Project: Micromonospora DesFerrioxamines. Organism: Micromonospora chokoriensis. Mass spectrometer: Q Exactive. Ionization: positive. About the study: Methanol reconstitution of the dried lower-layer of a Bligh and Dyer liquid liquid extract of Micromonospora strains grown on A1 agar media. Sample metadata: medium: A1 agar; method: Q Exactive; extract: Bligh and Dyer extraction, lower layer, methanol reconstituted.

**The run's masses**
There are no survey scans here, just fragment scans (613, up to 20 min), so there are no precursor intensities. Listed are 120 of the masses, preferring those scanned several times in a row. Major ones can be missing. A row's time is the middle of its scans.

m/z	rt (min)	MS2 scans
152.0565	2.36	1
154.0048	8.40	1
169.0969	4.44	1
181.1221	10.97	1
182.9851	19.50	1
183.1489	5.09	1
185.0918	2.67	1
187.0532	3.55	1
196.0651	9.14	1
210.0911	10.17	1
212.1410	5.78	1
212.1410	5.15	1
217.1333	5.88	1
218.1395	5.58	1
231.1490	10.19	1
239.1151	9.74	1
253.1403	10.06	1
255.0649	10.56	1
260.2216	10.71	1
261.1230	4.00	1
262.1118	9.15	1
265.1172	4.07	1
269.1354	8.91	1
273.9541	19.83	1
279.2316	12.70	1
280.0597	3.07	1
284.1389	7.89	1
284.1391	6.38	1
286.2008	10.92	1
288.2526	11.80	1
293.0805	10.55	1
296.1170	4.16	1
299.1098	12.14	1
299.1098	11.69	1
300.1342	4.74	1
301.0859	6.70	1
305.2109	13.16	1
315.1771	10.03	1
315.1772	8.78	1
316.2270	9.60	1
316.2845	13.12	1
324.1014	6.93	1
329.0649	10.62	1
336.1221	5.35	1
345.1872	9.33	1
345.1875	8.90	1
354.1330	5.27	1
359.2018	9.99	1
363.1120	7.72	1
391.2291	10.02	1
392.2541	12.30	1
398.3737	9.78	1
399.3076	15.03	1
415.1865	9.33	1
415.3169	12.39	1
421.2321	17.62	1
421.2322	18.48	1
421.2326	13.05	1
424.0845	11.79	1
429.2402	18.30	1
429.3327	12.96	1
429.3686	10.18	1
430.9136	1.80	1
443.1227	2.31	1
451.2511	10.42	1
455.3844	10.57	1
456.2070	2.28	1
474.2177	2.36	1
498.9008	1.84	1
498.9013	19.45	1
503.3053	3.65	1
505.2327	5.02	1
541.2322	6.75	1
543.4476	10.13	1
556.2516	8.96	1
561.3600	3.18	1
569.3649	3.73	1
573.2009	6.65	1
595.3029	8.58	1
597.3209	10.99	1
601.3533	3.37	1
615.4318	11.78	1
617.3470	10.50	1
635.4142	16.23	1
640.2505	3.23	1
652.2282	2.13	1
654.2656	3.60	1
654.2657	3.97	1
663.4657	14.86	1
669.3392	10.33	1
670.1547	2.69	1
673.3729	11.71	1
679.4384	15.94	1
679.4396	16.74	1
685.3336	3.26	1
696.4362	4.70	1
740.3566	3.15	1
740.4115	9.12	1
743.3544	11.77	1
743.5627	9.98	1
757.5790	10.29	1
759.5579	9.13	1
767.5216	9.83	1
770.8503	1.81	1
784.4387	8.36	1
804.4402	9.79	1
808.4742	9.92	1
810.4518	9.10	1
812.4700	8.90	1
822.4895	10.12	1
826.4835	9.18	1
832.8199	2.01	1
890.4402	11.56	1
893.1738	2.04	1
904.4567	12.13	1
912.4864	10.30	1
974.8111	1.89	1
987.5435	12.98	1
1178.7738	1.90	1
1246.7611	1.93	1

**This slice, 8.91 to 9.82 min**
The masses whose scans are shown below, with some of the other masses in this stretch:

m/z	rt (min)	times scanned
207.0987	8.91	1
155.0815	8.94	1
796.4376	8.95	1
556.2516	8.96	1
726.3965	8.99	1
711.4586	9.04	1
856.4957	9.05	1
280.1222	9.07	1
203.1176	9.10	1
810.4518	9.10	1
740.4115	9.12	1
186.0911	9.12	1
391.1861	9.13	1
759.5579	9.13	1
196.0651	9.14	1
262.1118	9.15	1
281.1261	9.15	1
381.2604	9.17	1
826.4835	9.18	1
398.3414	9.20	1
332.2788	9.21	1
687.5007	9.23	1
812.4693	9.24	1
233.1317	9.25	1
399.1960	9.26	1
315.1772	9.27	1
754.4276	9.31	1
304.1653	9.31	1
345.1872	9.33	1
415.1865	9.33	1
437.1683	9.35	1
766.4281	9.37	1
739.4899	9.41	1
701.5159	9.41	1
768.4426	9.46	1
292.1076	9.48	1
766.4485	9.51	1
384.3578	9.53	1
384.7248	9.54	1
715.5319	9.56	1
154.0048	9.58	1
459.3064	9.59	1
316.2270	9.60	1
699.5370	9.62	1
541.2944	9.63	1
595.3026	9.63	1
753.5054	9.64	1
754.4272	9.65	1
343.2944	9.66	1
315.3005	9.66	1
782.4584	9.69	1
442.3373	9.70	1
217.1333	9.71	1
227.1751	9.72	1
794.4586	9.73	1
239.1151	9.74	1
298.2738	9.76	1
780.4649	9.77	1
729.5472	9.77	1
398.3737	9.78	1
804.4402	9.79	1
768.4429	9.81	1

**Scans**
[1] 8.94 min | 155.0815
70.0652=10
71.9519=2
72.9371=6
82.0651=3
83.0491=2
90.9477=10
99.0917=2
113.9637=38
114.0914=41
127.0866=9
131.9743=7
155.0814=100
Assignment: Ion formula C7H11N2O2+; adduct and structure open.

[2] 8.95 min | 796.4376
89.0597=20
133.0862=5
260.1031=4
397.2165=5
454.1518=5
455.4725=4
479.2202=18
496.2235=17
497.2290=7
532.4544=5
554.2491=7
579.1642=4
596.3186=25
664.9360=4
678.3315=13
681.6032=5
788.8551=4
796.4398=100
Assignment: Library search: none. No confident formula. Fragments with one fitting formula: 133.0862 C6H13O3+, 89.0597 C4H9O2+.

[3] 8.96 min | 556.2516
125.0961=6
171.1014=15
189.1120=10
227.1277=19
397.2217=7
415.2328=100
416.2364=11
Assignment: Ion formula C23H43NO12P+; adduct and structure open. Estimated probability 0.99.
Fragment ions: 415.2328: C21H35O8+ (C2H8NO4P lost); 397.2217: C21H33O7+; 227.1277: C12H19O4+; 189.1120: C9H17O4+; 171.1014: C9H15O3+; 125.0961: C8H13O+

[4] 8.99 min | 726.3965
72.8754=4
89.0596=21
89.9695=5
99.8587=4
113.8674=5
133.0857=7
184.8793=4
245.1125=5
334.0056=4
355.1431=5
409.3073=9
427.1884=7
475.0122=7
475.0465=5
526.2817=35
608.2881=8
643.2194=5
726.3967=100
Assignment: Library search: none. No confident formula. Fragments with one fitting formula: 133.0857 C6H13O3+, 89.0596 C4H9O2+.

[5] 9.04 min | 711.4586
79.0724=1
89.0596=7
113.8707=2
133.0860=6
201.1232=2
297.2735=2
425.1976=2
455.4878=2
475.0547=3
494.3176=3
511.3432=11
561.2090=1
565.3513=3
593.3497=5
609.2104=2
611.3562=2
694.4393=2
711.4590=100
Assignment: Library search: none. No confident formula. Fragments with one fitting formula: 133.0860 C6H13O3+, 89.0596 C4H9O2+.

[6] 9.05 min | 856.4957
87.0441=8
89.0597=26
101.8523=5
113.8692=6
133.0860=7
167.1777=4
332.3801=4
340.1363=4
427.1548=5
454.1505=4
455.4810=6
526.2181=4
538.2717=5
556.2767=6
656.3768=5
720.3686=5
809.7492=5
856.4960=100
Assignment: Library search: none. No confident formula. Fragments with one fitting formula: 133.0860 C6H13O3+, 89.0597 C4H9O2+, 87.0441 C4H7O2+.

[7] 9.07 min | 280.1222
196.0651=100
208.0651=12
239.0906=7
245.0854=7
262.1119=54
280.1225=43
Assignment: Ion C12H18N5OS+, likely [M+H]+ of C12H17N5OS; structure open. Estimated probability 0.96.
Structure candidates for C12H17N5OS [M+H]+, most likely first: 19% CSc1nc(NCC=C(C)CO)c2c(ncn2C)n1; 6% CSc1nc(NCC=C(C)CO)c2ncn(C)c2n1 (in silico); 4% CSc1nc(N(C)CC=C(C)CO)c2[nH]cnc2n1 (in silico); 71% other
Fragment ions: 280.1225: C12H18N5OS+ precursor; 262.1119: C12H16N5S+ (H2O lost); 245.0854: C12H13N4S+ (H2O + NH3 lost); 208.0651: C8H10N5S+ (C4H8O lost); 196.0651: C7H10N5S+ (C5H8O lost)

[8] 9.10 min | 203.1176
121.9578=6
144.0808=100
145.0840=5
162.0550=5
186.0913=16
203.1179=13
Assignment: Ion C12H15N2O+, likely [M+H]+ of C12H14N2O; structure open. Estimated probability 0.95.
Structure candidates for C12H14N2O [M+H]+, most likely first: 19% N-Acetyltryptamine, CC(=O)NCCc1c[nH]c2ccccc12; 81% other
Fragment ions: 203.1179: C12H15N2O+ precursor; 186.0913: C12H12NO+ (NH3 lost); 144.0808: C10H10N+ (C2H5NO lost)

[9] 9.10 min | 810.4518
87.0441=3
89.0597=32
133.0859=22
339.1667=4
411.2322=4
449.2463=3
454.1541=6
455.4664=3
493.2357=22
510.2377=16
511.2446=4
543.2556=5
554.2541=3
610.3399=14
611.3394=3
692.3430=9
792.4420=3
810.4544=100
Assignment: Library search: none. No confident formula. Neutral losses: H2O to 792.4420. Fragments with one fitting formula: 133.0859 C6H13O3+, 89.0597 C4H9O2+, 87.0441 C4H7O2+.

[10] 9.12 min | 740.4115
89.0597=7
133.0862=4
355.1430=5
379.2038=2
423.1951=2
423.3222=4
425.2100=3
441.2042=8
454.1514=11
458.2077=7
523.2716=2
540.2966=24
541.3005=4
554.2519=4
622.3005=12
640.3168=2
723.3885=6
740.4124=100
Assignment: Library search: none. No confident formula. Fragments with one fitting formula: 133.0862 C6H13O3+, 89.0597 C4H9O2+.

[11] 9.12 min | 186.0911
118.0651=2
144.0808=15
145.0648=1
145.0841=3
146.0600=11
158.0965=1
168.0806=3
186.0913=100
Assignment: Elutes with scan 8, and together they fit one molecule, C12H14N2O, as [M+H]+ there and [M+H-NH3]+ here. So this ion is probably C12H12NO+.
Fragment ions: 186.0913: C12H12NO+ precursor; 168.0806: C12H10N+ (H2O lost); 158.0965: C11H12N+ (CO lost); 146.0600: C9H8NO+ (C3H4 lost); 145.0648: C10H9O+ (C2H3N lost); 144.0808: C10H10N+ (C2H2O lost); 118.0651: C8H8N+ (C4H4O lost)

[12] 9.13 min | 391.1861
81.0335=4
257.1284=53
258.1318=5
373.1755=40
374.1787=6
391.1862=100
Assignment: Ion C20H27N2O6+, likely [M+H]+ of C20H26N2O6; structure open. Estimated probability 0.76.
Fragment ions: 391.1862: C20H27N2O6+ precursor; 373.1755: C20H25N2O5+ (H2O lost); 257.1284: C15H17N2O2+ (C5H10O4 lost); 81.0335: C5H5O+

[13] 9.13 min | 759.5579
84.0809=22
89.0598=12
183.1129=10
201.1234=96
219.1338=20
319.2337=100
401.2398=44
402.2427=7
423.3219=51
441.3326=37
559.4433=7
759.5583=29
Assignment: Ion C38H75N6O9+; neutral C38H74N6O9, RDBE 5; structure open.
Fragment ions: 759.5583: C38H75N6O9+ precursor; 559.4433: C29H59N4O6+; 441.3326: C24H45N2O5+; 423.3219: C24H43N2O4+; 401.2398: C18H33N4O6+; 319.2337: C14H31N4O4+; 219.1338: C9H19N2O4+; 201.1234: C9H17N2O3+; 183.1129: C9H15N2O2+; 84.0809: C5H10N+

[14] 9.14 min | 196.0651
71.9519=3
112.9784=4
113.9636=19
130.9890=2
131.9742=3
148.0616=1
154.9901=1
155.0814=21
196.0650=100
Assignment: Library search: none. No confident formula. Fragments with one fitting formula: 148.0616 C6H6N5+.

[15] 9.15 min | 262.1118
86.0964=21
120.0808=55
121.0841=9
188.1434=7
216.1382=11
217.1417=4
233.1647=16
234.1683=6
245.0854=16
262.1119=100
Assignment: Ion C12H16N5S+, likely [M+H]+ of C12H15N5S; structure open. Estimated probability 0.92.
Fragment ions: 262.1119: C12H16N5S+ precursor; 245.0854: C12H13N4S+ (NH3 lost); 120.0808: C8H10N+ (C4H6N4S lost); 86.0964: C5H12N+ (C7H4N4S lost)

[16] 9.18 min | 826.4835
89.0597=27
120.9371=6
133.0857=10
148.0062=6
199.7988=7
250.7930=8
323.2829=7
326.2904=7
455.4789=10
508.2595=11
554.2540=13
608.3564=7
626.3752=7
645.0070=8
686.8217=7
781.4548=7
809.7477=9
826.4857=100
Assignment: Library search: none. No confident formula. Fragments with one fitting formula: 133.0857 C6H13O3+, 89.0597 C4H9O2+.

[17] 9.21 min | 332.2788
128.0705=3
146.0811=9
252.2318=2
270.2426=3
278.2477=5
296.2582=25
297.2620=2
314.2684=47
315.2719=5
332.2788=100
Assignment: Ion C18H38NO4+, likely [M+H]+ of C18H37NO4; structure open. Estimated probability 0.96.
Structure candidates for C18H37NO4 [M+H]+, most likely first: 21% CCCCCCCCCCCCC(O)C1NC(CO)C(O)C1O; 18% batzellaside A, CCCCCCCCCCC(O)CC1CC(O)C(O)C(CO)N1; 7% 1-dodecyl-2-(hydroxymethyl)piperidine-3,4,5-triol, CCCCCCCCCCCCN1CC(O)C(O)C(O)C1CO; 3% CCCCCCCCCCC(O)CC1NC(CO)C(O)CC1O (in silico); 51% other
Fragment ions: 332.2788: C18H38NO4+ precursor; 314.2684: C18H36NO3+ (H2O lost); 296.2582: C18H34NO2+ (2 H2O lost); 278.2477: C18H32NO+ (3 H2O lost); 270.2426: C16H32NO2+ (C2H6O2 lost); 252.2318: C16H30NO+; 146.0811: C6H12NO3+ (C12H26O lost); 128.0705: C6H10NO2+

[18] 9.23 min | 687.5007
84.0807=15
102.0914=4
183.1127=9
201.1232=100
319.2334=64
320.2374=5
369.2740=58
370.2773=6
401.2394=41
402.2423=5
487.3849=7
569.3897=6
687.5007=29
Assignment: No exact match. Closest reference: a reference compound, CCCCCCCCCCCCCC(=O)N(O)CCCCCNC(=O)CCC(=O)N(O)CCCCCNC(=O)CCC(=O)N(O)CCCCCN ([M+H]+ 729.5484), shifted by -42.0470 (-C3H6). (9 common, 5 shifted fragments) So [M+H]+ of C34H66N6O8. Most simply C3H6 fewer (shorter chain), position undetermined. The link is tentative.
Fragment ions: 687.5007: C34H67N6O8+ precursor; 569.3897: C29H53N4O7+ (C5H14N2O lost); 401.2394: C18H33N4O6+; 369.2740: C20H37N2O4+; 201.1232: C9H17N2O3+; 183.1127: C9H15N2O2+

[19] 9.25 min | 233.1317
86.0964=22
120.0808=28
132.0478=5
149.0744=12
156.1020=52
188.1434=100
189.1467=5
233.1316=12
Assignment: Ion C10H21N2O2S+, likely [M+H]+ of C10H20N2O2S; structure open. This spectrum alone may not be enough to confirm it. Estimated probability 0.70.
Structure candidates for C10H20N2O2S [M+H]+, most likely first: 11% CCC(C)C(=O)NCCC(=O)NCCS (in silico); 89% other
Fragment ions: 233.1316: C10H21N2O2S+ precursor; 156.1020: C8H14NO2+ (C2H7NS lost); 149.0744: C5H13N2OS+ (C5H8O lost); 132.0478: C5H10NOS+ (C5H11NO lost); 120.0808: C8H10N+; 86.0964: C5H12N+ (C5H9NO2S lost)

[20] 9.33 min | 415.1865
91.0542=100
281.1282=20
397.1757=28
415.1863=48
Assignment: Tentatively Cc1cc2c(cc1C)n(CC(O)C(O)C(O)CO)c(=O)c(=O)n2Cc1ccccc1 or a related isomer (C22H26N2O6, [M+H]+). Estimated probability 0.51.
Structure candidates for C22H26N2O6 [M+H]+, most likely first: 22% Cc1cc2c(cc1C)n(CC(O)C(O)C(O)CO)c(=O)c(=O)n2Cc1ccccc1; 78% other
Fragment ions: 415.1863: C22H27N2O6+ precursor; 397.1757: C22H25N2O5+ (H2O lost); 281.1282: C17H17N2O2+ (C5H10O4 lost); 91.0542: C7H7+

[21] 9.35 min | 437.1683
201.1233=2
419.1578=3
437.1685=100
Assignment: Comes out with scan 20, and the two masses fit one molecule, C22H26N2O6, as [M+H]+ there and [M+Na]+ here. That would make the ion C22H26N2NaO6+.
Fragment ions: 437.1685: C22H26N2NaO6+ precursor; 419.1578: C22H24N2NaO5+ (H2O lost); 201.1233: C9H17N2O3+

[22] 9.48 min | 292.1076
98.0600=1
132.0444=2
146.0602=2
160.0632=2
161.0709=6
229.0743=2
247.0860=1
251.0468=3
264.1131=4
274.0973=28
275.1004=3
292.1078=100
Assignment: Ion C17H14N3O2+, likely [M+H]+ of C17H13N3O2; structure open. Estimated probability 0.95.
Structure candidates for C17H13N3O2 [M+H]+, most likely first: 16% O=C1Nc2ccccc2C1Cc1nc2ccccc2c(=O)[nH]1 (in silico); 5% O=c1c2ccccc2nc2n1C1Nc3ccccc3C1(O)C2; 79% other
Fragment ions: 292.1078: C17H14N3O2+ precursor; 274.0973: C17H12N3O+ (H2O lost); 264.1131: C16H14N3O+ (CO lost); 247.0860: C16H11N2O+ (CH3NO lost); 161.0709: C9H9N2O+ (C8H5NO lost); 146.0602: C9H8NO+ (C8H6N2O lost); 132.0444: C8H6NO+ (C9H8N2O lost); 98.0600: C5H8NO+ (C12H6N2O lost)

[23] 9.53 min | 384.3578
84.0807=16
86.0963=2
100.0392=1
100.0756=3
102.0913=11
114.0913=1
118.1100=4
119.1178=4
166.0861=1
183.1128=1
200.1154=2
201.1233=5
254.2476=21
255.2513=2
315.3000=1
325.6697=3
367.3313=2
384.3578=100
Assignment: Formula only (level 4): C22H45N3O2, [M+H]+.
Fragment ions: 384.3578: C22H46N3O2+ precursor; 367.3313: C22H43N2O2+ (NH3 lost); 315.3000: C18H39N2O2+ (C4H7N lost); 254.2476: C16H32NO+ (C6H14N2O lost); 183.1128: C9H15N2O2+; 166.0861: C9H12NO2+; 119.1178: C5H15N2O+; 114.0913: C6H12NO+; 102.0913: C5H12NO+; 100.0756: C5H10NO+; 100.0392: C4H6NO2+; 86.0963: C5H12N+; 84.0807: C5H10N+

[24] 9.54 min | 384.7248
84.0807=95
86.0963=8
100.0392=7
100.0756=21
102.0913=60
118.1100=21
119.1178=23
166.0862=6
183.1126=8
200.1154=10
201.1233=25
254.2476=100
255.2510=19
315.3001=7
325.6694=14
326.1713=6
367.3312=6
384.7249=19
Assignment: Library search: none. No confident formula. Fragments with one fitting formula: 119.1178 C5H15N2O+, 102.0913 C5H12NO+, 100.0756 C5H10NO+, 100.0392 C4H6NO2+, 86.0963 C5H12N+, 84.0807 C5H10N+.

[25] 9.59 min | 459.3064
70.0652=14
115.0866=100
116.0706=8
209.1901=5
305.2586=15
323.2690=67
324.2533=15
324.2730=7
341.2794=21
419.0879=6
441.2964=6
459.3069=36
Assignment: Tentative composition C23H43N2O7+. Estimated probability 0.66.
Fragment ions: 459.3069: C23H43N2O7+ precursor; 441.2964: C23H41N2O6+ (H2O lost); 341.2794: C19H37N2O3+ (C4H6O4 lost); 324.2533: C19H34NO3+ (C4H9NO4 lost); 323.2690: C19H35N2O2+ (C4H8O5 lost); 305.2586: C19H33N2O+ (C4H10O6 lost); 209.1901: C14H25O+; 116.0706: C5H10NO2+; 115.0866: C5H11N2O+; 70.0652: C4H8N+

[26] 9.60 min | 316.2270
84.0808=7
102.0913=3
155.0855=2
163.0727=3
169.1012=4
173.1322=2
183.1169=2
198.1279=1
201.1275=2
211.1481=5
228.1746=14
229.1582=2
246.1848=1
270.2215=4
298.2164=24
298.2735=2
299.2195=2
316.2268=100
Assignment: Ion formula C20H30NO2+; adduct and structure open. Estimated probability 0.99.
Fragment ions: 316.2268: C20H30NO2+ precursor; 298.2164: C20H28NO+ (H2O lost); 270.2215: C19H28N+ (CH2O2 lost); 246.1848: C16H24NO+ (C4H6O lost); 229.1582: C16H21O+ (C4H9NO lost); 228.1746: C16H22N+ (C4H8O2 lost); 211.1481: C16H19+ (C4H11NO2 lost); 201.1275: C14H17O+ (C6H13NO lost); 198.1279: C14H16N+ (C6H14O2 lost); 183.1169: C14H15+ (C6H15NO2 lost); 173.1322: C13H17+ (C7H13NO2 lost); 169.1012: C13H13+ (C7H17NO2 lost); 155.0855: C12H11+ (C8H19NO2 lost); 102.0913: C5H12NO+; 84.0808: C5H10N+

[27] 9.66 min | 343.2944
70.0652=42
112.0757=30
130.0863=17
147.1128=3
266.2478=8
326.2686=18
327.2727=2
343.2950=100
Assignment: Ion formula C19H39N2O3+; adduct and structure open. Estimated probability 0.96.
Fragment ions: 343.2950: C19H39N2O3+ precursor; 326.2686: C19H36NO3+ (NH3 lost); 266.2478: C17H32NO+ (C2H7NO2 lost); 147.1128: C6H15N2O2+ (C13H24O lost); 130.0863: C6H12NO2+; 112.0757: C6H10NO+; 70.0652: C4H8N+

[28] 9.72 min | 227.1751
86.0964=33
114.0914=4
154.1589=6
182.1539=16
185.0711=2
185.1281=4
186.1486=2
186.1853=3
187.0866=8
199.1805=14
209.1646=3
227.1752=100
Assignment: Ion formula C12H23N2O2+; adduct and structure open. Estimated probability 1.00.
Fragment ions: 227.1752: C12H23N2O2+ precursor; 209.1646: C12H21N2O+ (H2O lost); 199.1805: C11H23N2O+ (CO lost); 186.1486: C10H20NO2+ (C2H3N lost); 185.1281: C9H17N2O2+ (C3H6 lost); 182.1539: C11H20NO+ (CH3NO lost); 154.1589: C10H20N+ (C2H3NO2 lost); 114.0914: C6H12NO+ (C6H11NO lost); 86.0964: C5H12N+ (C7H11NO2 lost)

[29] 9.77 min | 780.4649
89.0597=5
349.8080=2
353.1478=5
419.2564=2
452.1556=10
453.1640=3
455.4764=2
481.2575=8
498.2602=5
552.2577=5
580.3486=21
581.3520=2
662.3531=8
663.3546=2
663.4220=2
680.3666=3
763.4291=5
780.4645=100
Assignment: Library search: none. No confident formula. Fragments with one fitting formula: 89.0597 C4H9O2+.

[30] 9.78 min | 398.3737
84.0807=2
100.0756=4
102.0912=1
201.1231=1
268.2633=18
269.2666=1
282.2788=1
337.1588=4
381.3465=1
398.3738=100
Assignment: Tentative composition C23H48N3O2+. Estimated probability 0.86.
Fragment ions: 398.3738: C23H48N3O2+ precursor; 381.3465: C23H45N2O2+ (NH3 lost); 282.2788: C18H36NO+ (C5H12N2O lost); 268.2633: C17H34NO+ (C6H14N2O lost); 102.0912: C5H12NO+; 100.0756: C5H10NO+; 84.0807: C5H10N+

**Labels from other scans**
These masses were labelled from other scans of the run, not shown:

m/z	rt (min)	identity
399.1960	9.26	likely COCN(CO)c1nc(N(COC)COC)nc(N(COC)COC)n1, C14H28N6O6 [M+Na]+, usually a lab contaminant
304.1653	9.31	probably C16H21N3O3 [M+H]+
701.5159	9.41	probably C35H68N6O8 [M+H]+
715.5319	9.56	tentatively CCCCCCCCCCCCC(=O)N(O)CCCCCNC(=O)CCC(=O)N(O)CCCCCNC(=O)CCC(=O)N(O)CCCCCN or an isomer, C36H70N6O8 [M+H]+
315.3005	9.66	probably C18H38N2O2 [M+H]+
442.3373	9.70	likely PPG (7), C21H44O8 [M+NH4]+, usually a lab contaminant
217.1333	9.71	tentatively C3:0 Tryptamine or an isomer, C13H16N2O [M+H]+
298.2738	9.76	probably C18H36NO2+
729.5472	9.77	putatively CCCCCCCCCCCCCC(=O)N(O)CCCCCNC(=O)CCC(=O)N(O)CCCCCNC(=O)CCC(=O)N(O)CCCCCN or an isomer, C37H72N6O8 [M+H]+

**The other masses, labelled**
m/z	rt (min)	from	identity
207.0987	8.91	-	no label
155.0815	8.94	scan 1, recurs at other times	probably C7H11N2O2+ (perhaps background, or a peak's tail)
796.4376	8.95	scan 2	no label
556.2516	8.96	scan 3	C23H43NO12P+
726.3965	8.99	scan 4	no label
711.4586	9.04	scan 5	no label
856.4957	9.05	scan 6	no label
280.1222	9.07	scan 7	probably C12H17N5OS [M+H]+
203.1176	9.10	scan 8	probably C12H14N2O [M+H]+
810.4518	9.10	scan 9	no label
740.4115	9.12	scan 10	no label
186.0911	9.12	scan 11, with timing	probably [M+H-NH3]+ of the molecule that gives 203.1176 (C12H14N2O)
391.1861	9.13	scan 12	probably C20H26N2O6 [M+H]+
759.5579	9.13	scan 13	C38H75N6O9+
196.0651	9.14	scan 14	no label
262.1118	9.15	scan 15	probably C12H15N5S [M+H]+
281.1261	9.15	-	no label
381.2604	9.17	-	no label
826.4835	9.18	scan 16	no label
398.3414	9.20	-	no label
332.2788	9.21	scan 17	probably C18H37NO4 [M+H]+
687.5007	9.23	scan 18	probably C34H66N6O8 [M+H]+
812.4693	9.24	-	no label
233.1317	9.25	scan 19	probably C10H20N2O2S [M+H]+
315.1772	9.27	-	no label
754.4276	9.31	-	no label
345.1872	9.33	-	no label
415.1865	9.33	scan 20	tentatively Cc1cc2c(cc1C)n(CC(O)C(O)C(O)CO)c(=O)c(=O)n2Cc1ccccc1 or an isomer, C22H26N2O6 [M+H]+
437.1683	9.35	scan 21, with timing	probably [M+Na]+ of the molecule that gives 415.1865 (C22H26N2O6)
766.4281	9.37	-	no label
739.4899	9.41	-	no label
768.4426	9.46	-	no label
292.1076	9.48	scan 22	probably C17H13N3O2 [M+H]+
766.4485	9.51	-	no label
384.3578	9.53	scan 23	probably C22H45N3O2 [M+H]+
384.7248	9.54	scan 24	no label
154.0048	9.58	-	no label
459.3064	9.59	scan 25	tentatively C23H43N2O7+
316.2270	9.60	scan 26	C20H30NO2+
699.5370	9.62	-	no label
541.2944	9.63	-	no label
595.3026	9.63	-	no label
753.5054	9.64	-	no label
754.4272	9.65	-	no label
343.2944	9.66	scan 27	C19H39N2O3+
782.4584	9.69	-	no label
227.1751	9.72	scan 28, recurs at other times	C12H23N2O2+ (perhaps background, or a peak's tail)
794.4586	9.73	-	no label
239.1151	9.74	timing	probably [M+Na]+ of the molecule that gives 217.1333 (tentatively C3:0 Tryptamine or an isomer)
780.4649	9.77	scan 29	no label
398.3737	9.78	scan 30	tentatively C23H48N3O2+
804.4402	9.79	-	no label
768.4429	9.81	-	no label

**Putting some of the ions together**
- At 9.10 min, 2 masses probably come from one molecule, C12H14N2O: 203.1176 [M+H]+ and 186.0911 [M+H-NH3]+.
- At 9.33 min, 2 masses probably come from one molecule, tentatively Cc1cc2c(cc1C)n(CC(O)C(O)C(O)CO)c(=O)c(=O)n2Cc1ccccc1 or an isomer (C22H26N2O6): 415.1865 [M+H]+ and 437.1683 [M+Na]+.
- At 9.71 min, 2 masses probably come from one molecule, tentatively C3:0 Tryptamine or an isomer (C13H16N2O): 217.1333 [M+H]+ and 239.1151 [M+Na]+.